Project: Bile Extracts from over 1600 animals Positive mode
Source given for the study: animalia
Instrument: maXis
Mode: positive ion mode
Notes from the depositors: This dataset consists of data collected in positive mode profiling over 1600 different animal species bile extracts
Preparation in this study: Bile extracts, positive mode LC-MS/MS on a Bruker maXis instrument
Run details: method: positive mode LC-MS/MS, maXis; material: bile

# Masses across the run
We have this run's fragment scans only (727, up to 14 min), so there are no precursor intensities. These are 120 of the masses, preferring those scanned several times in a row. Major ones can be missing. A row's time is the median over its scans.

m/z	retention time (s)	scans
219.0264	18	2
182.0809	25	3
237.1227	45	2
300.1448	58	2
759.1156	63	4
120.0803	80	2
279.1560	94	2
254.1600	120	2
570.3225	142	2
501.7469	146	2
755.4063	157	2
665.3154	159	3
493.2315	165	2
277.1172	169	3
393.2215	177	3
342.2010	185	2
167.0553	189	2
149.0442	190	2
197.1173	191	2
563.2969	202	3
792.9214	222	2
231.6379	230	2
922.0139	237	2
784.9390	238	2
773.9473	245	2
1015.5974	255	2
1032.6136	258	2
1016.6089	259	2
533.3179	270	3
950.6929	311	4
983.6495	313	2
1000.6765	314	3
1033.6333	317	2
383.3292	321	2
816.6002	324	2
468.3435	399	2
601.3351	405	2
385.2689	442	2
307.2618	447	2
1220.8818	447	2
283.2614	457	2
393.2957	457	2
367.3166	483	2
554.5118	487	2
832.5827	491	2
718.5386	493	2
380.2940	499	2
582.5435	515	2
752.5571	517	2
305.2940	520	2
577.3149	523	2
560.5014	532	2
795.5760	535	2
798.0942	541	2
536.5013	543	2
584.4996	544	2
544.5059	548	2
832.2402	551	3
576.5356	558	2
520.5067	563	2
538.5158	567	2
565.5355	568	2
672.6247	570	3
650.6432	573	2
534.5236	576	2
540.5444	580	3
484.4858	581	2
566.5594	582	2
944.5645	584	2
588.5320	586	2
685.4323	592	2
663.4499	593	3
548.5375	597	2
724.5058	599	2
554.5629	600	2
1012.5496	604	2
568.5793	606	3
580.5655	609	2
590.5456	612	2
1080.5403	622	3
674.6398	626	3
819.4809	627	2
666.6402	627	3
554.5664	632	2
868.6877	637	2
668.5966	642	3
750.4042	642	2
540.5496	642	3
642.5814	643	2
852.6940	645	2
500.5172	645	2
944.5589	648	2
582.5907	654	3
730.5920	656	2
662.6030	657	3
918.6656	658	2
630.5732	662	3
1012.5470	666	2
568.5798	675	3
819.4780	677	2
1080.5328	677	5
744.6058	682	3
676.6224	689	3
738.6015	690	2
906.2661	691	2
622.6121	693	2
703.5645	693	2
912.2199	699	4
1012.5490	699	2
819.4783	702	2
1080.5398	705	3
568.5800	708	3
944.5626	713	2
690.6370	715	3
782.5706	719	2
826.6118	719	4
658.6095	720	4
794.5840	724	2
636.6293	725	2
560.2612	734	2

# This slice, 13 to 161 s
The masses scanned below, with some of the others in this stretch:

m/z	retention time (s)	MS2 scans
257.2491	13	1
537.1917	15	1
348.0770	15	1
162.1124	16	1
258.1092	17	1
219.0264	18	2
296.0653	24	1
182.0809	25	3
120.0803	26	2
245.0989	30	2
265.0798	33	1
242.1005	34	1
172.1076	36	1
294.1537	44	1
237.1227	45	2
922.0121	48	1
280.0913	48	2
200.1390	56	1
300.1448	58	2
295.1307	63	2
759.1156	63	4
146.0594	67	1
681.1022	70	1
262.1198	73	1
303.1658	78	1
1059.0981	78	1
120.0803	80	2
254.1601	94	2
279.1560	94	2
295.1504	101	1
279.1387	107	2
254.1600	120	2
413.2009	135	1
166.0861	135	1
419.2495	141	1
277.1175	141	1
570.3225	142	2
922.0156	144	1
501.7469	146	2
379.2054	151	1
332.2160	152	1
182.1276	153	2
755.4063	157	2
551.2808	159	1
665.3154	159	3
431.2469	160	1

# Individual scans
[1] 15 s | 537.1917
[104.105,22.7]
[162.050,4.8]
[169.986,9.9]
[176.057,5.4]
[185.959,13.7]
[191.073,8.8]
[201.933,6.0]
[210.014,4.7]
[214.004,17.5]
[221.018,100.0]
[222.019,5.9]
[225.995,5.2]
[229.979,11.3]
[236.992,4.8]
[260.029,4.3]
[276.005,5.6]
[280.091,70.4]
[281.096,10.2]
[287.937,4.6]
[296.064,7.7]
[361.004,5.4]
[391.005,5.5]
Best ion formula, uncertain: C16H40N2NaO12P2+. This ion alone may not settle the call. Confidence 0.51.

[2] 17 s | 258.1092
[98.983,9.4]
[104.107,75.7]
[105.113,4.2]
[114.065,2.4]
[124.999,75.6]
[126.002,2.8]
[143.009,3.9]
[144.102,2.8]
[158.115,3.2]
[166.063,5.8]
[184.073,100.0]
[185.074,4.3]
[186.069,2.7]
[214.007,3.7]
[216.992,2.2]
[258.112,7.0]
Formula C8H20NO6P, ion [M+H]+. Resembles Glycero-3-phosphocholine (C[N+](C)(C)CCOP(=O)([O-])OCC(O)CO) but not peak for peak; possibly an isomer. Belongs to Lipids and lipid-like molecules > Glycerophospholipids.

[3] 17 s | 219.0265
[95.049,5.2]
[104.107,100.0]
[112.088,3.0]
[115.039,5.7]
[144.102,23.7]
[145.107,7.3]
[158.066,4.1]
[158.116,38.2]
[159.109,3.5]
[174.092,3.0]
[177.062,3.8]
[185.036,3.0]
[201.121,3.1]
Low-mass fragments fit 115.039 C5H7O3+. No formula scored well. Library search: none.

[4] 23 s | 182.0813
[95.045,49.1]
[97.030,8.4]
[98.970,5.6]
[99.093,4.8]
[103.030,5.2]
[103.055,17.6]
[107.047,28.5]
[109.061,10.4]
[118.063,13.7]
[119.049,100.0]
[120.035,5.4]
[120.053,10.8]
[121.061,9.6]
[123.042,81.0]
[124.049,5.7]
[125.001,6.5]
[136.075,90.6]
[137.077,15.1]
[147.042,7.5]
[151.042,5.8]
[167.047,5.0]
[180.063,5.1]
The ion is C9H12NO3+. This scan alone may not settle the call.

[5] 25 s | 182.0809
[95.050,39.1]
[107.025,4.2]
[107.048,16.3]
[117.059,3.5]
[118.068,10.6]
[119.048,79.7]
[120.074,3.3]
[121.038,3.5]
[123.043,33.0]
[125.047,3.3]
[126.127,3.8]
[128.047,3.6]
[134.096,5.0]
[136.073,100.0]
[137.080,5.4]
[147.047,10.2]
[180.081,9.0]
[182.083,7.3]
Losses from the precursor: C2H5NO2 to 107.048. The ion is C9H12NO3+. Confidence 1.00. Class: Carboxylic acids and derivatives.

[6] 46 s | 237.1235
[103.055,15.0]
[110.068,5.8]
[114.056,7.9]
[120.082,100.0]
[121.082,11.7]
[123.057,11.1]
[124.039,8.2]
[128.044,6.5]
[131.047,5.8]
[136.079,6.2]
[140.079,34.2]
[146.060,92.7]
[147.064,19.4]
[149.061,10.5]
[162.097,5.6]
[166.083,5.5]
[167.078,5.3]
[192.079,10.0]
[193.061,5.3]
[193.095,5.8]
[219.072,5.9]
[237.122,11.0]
Losses from the precursor: C3H9NO2 to 146.060. Best ion formula, uncertain: C12H17N2O3+. This scan alone may not settle the call.

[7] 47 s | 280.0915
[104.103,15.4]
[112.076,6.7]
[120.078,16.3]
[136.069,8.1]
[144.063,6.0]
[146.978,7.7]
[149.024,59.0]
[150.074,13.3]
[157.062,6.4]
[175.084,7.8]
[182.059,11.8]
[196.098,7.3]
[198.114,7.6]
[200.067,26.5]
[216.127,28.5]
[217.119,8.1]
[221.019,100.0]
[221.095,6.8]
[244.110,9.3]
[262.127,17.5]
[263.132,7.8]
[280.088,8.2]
Losses from the precursor: C3H9N to 221.019. The ion is C8H20NNaO6P+. This scan alone may not settle the call.

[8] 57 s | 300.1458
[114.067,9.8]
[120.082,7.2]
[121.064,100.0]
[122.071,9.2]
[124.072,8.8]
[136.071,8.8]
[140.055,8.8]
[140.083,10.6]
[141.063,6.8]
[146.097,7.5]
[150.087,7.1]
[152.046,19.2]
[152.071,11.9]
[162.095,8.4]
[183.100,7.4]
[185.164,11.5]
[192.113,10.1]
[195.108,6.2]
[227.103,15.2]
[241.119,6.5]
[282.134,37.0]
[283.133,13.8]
Losses from the precursor: H2O to 282.134. Low-mass fragments fit 152.071 C8H10NO2+, 146.097 C10H12N+. No formula scored well. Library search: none.

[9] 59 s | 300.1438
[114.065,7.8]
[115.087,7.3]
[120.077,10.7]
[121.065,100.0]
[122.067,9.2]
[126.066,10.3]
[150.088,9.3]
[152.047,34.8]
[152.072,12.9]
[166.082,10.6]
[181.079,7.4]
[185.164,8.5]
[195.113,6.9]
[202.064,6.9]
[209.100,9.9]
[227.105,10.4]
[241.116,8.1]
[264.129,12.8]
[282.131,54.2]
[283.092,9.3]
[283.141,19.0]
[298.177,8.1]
Peaks explained: 282.131 C14H20NO5+, 209.100 C8H17O6+, 121.065 C8H9O+. Best ion formula, uncertain: C14H22NO6+. Confidence 0.80.
Structure candidates for C14H21NO6 [M+H]+, most likely first:
- O=CC(NCCc1ccccc1O)C(O)C(O)C(O)CO (0.15)
- something else (0.85)

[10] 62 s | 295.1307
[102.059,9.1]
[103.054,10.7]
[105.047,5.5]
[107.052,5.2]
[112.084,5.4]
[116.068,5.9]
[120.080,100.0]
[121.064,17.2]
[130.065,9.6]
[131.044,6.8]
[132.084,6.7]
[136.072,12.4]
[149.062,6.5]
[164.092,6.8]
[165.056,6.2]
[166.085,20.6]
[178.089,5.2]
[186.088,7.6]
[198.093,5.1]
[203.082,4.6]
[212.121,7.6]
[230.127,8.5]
Low-mass fragments fit 130.065 C9H8N+, 120.080 C8H10N+, 103.054 C8H7+. Tentative formulas, best first: C11H23N2O5S+ 0.10. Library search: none.

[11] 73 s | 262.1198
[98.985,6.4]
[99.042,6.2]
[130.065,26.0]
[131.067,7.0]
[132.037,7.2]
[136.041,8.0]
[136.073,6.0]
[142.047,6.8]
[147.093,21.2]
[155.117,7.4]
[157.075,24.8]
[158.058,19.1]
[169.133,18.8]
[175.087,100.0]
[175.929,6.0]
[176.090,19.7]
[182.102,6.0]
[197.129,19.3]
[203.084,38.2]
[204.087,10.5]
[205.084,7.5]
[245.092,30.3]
Losses from the precursor: NH3 to 245.092. Low-mass fragments fit 130.065 C9H8N+. Tentative formulas, best first: C11H21NO4P+ 0.58. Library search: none.

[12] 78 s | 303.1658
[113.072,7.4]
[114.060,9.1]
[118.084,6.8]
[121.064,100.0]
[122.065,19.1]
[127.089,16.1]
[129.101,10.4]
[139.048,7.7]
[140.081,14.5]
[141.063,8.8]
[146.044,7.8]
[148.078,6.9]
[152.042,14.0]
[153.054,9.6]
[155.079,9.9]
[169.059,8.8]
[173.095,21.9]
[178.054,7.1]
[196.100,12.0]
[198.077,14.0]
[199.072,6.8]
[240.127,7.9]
No formula scored well. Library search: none.

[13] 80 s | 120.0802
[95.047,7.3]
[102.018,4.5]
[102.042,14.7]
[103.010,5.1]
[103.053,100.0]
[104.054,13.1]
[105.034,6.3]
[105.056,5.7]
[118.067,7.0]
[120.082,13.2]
Losses from the precursor: NH3 to 103.053. Best ion formula, uncertain: C8H10N+. May be an in-source fragment. Confidence 0.77.

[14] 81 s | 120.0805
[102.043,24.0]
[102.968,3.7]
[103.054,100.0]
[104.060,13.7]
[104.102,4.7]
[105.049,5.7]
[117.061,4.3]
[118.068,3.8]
Losses from the precursor: NH3 to 103.054. Best ion formula, uncertain: C8H10N+. May be an in-source fragment. Confidence 0.72.

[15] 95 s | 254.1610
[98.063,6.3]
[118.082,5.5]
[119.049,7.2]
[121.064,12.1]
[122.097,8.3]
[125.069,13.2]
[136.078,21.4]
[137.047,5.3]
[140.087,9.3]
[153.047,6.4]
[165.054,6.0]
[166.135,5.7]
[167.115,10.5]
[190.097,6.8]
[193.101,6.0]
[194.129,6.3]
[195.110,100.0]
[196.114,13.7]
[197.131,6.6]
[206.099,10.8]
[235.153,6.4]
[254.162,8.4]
Best ion formula, uncertain: C11H20N5O2+. This scan alone may not settle the call. Confidence 0.71.
Structure candidates for C11H19N5O2 [M+H]+, most likely first:
- Verpacamide A, NC(N)=NCCCC1NC(=O)C2CCCN2C1=O (0.43)
- something else (0.57)

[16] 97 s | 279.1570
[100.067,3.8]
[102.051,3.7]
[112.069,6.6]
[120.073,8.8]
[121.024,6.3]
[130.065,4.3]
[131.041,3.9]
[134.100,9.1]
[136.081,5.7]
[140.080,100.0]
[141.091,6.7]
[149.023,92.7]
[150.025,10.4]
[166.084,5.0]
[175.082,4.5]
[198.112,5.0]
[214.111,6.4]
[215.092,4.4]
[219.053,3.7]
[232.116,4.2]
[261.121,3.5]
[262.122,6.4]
Fragment formulas: 149.023 C8H5O3+, 141.091 C8H13O2+. Best ion formula, uncertain: C16H23O4+. Some main peaks are unassigned, so the spectrum may be mixed.

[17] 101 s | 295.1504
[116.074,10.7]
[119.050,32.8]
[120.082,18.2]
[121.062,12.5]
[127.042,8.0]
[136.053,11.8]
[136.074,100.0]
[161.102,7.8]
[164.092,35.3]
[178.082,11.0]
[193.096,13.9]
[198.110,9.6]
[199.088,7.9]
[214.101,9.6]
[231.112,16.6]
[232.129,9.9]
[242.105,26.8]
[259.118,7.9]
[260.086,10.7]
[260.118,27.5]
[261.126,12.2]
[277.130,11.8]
Best ion formula, uncertain: C11H23N2O7+. This spectrum alone may not be enough to confirm it.

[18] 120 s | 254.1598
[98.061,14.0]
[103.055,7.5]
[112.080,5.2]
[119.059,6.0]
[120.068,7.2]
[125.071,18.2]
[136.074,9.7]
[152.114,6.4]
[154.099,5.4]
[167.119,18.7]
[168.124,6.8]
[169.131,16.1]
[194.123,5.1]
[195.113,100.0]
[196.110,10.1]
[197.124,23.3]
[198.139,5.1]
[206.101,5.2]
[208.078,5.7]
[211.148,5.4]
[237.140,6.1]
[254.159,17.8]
Best ion formula, uncertain: C10H24NO6+. This spectrum alone may not be enough to confirm it. Some main peaks are unassigned, so the spectrum may be mixed.

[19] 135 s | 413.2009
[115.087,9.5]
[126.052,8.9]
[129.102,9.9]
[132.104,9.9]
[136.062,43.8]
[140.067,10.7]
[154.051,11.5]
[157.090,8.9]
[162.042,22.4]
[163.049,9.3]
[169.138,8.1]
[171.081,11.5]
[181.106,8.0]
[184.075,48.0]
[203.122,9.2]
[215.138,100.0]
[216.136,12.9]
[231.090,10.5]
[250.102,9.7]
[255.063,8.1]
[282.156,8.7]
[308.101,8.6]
Low-mass fragments fit 129.102 C6H13N2O+, 115.087 C5H11N2O+. No formula scored well. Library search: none.

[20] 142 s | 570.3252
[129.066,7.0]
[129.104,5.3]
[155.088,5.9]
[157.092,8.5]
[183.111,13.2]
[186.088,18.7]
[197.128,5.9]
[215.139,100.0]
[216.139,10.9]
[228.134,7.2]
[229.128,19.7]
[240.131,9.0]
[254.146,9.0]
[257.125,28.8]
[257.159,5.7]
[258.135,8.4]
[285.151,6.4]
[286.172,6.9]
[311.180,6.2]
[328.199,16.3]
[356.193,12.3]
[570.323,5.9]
Peaks explained: 328.199 C19H26N3O2+, 254.146 C7H20N5O5+, 229.128 C9H17N4O3+, 215.139 C10H19N2O3+. Likely formula C25H43N7O8 ([M+H]+, ion C25H44N7O8+). Confidence 0.70.

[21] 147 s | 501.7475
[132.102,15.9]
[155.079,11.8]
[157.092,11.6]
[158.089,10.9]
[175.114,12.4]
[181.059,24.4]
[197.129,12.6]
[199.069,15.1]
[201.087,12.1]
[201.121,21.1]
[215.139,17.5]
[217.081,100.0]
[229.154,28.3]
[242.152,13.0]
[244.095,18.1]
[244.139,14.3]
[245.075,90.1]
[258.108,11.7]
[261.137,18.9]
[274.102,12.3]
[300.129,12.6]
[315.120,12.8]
Low-mass fragments fit 132.102 C6H14NO2+. No formula scored well. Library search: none.

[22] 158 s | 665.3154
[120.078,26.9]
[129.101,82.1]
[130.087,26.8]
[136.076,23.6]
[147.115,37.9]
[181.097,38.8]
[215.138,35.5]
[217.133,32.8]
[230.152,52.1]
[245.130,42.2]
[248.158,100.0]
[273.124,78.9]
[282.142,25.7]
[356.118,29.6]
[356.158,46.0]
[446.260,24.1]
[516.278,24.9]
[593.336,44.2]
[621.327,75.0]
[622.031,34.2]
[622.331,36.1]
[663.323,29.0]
Losses from the precursor: CO2 to 621.327. Low-mass fragments fit 136.076 C8H10NO+. No formula scored well. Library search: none.

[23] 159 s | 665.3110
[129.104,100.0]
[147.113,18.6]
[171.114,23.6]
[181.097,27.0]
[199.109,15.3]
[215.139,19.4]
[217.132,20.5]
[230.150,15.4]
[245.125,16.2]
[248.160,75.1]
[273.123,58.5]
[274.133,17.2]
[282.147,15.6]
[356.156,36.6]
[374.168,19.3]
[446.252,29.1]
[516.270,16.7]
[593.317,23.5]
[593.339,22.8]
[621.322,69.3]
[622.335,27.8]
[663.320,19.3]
Losses from the precursor: CO2 to 621.322. No formula scored well. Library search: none.

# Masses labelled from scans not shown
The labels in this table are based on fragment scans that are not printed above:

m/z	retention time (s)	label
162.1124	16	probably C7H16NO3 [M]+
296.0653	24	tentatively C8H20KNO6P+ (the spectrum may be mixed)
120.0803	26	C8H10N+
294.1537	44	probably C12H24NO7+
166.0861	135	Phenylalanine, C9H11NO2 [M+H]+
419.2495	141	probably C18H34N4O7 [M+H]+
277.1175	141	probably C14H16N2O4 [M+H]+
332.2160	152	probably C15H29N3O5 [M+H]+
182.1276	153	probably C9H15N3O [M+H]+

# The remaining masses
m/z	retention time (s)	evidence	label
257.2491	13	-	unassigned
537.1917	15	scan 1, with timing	probably [2M+Na]+ of the molecule that gives 258.1092 (tentatively Glycero-3-phosphocholine or an isomer)
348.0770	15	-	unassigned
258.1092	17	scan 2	tentatively Glycero-3-phosphocholine or an isomer, C8H20NO6P [M+H]+
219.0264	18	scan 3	unassigned
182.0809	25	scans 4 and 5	probably C9H12NO3+
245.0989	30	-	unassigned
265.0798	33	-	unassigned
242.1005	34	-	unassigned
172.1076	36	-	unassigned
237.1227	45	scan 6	tentatively C12H17N2O3+
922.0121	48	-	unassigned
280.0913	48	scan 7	probably C8H20NNaO6P+
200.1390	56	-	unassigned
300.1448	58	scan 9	tentatively C14H22NO6+
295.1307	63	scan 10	unassigned
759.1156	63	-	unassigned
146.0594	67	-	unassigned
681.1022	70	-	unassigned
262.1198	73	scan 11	unassigned
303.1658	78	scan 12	unassigned
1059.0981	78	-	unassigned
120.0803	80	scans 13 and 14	tentatively C8H10N+
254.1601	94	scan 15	tentatively C11H20N5O2+
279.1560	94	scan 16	tentatively C16H23O4+ (the spectrum may be mixed)
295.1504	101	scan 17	tentatively C11H23N2O7+
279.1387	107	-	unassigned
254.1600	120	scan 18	tentatively C10H24NO6+ (the spectrum may be mixed)
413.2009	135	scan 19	unassigned
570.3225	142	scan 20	probably C25H43N7O8 [M+H]+
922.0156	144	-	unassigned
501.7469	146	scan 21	unassigned
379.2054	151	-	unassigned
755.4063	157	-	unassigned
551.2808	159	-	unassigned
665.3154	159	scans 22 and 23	unassigned
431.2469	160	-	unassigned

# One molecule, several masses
- At 17 s, 2 masses probably come from one molecule, tentatively Glycero-3-phosphocholine or an isomer (C8H20NO6P): 258.1092 [M+H]+ and 537.1917 [2M+Na]+.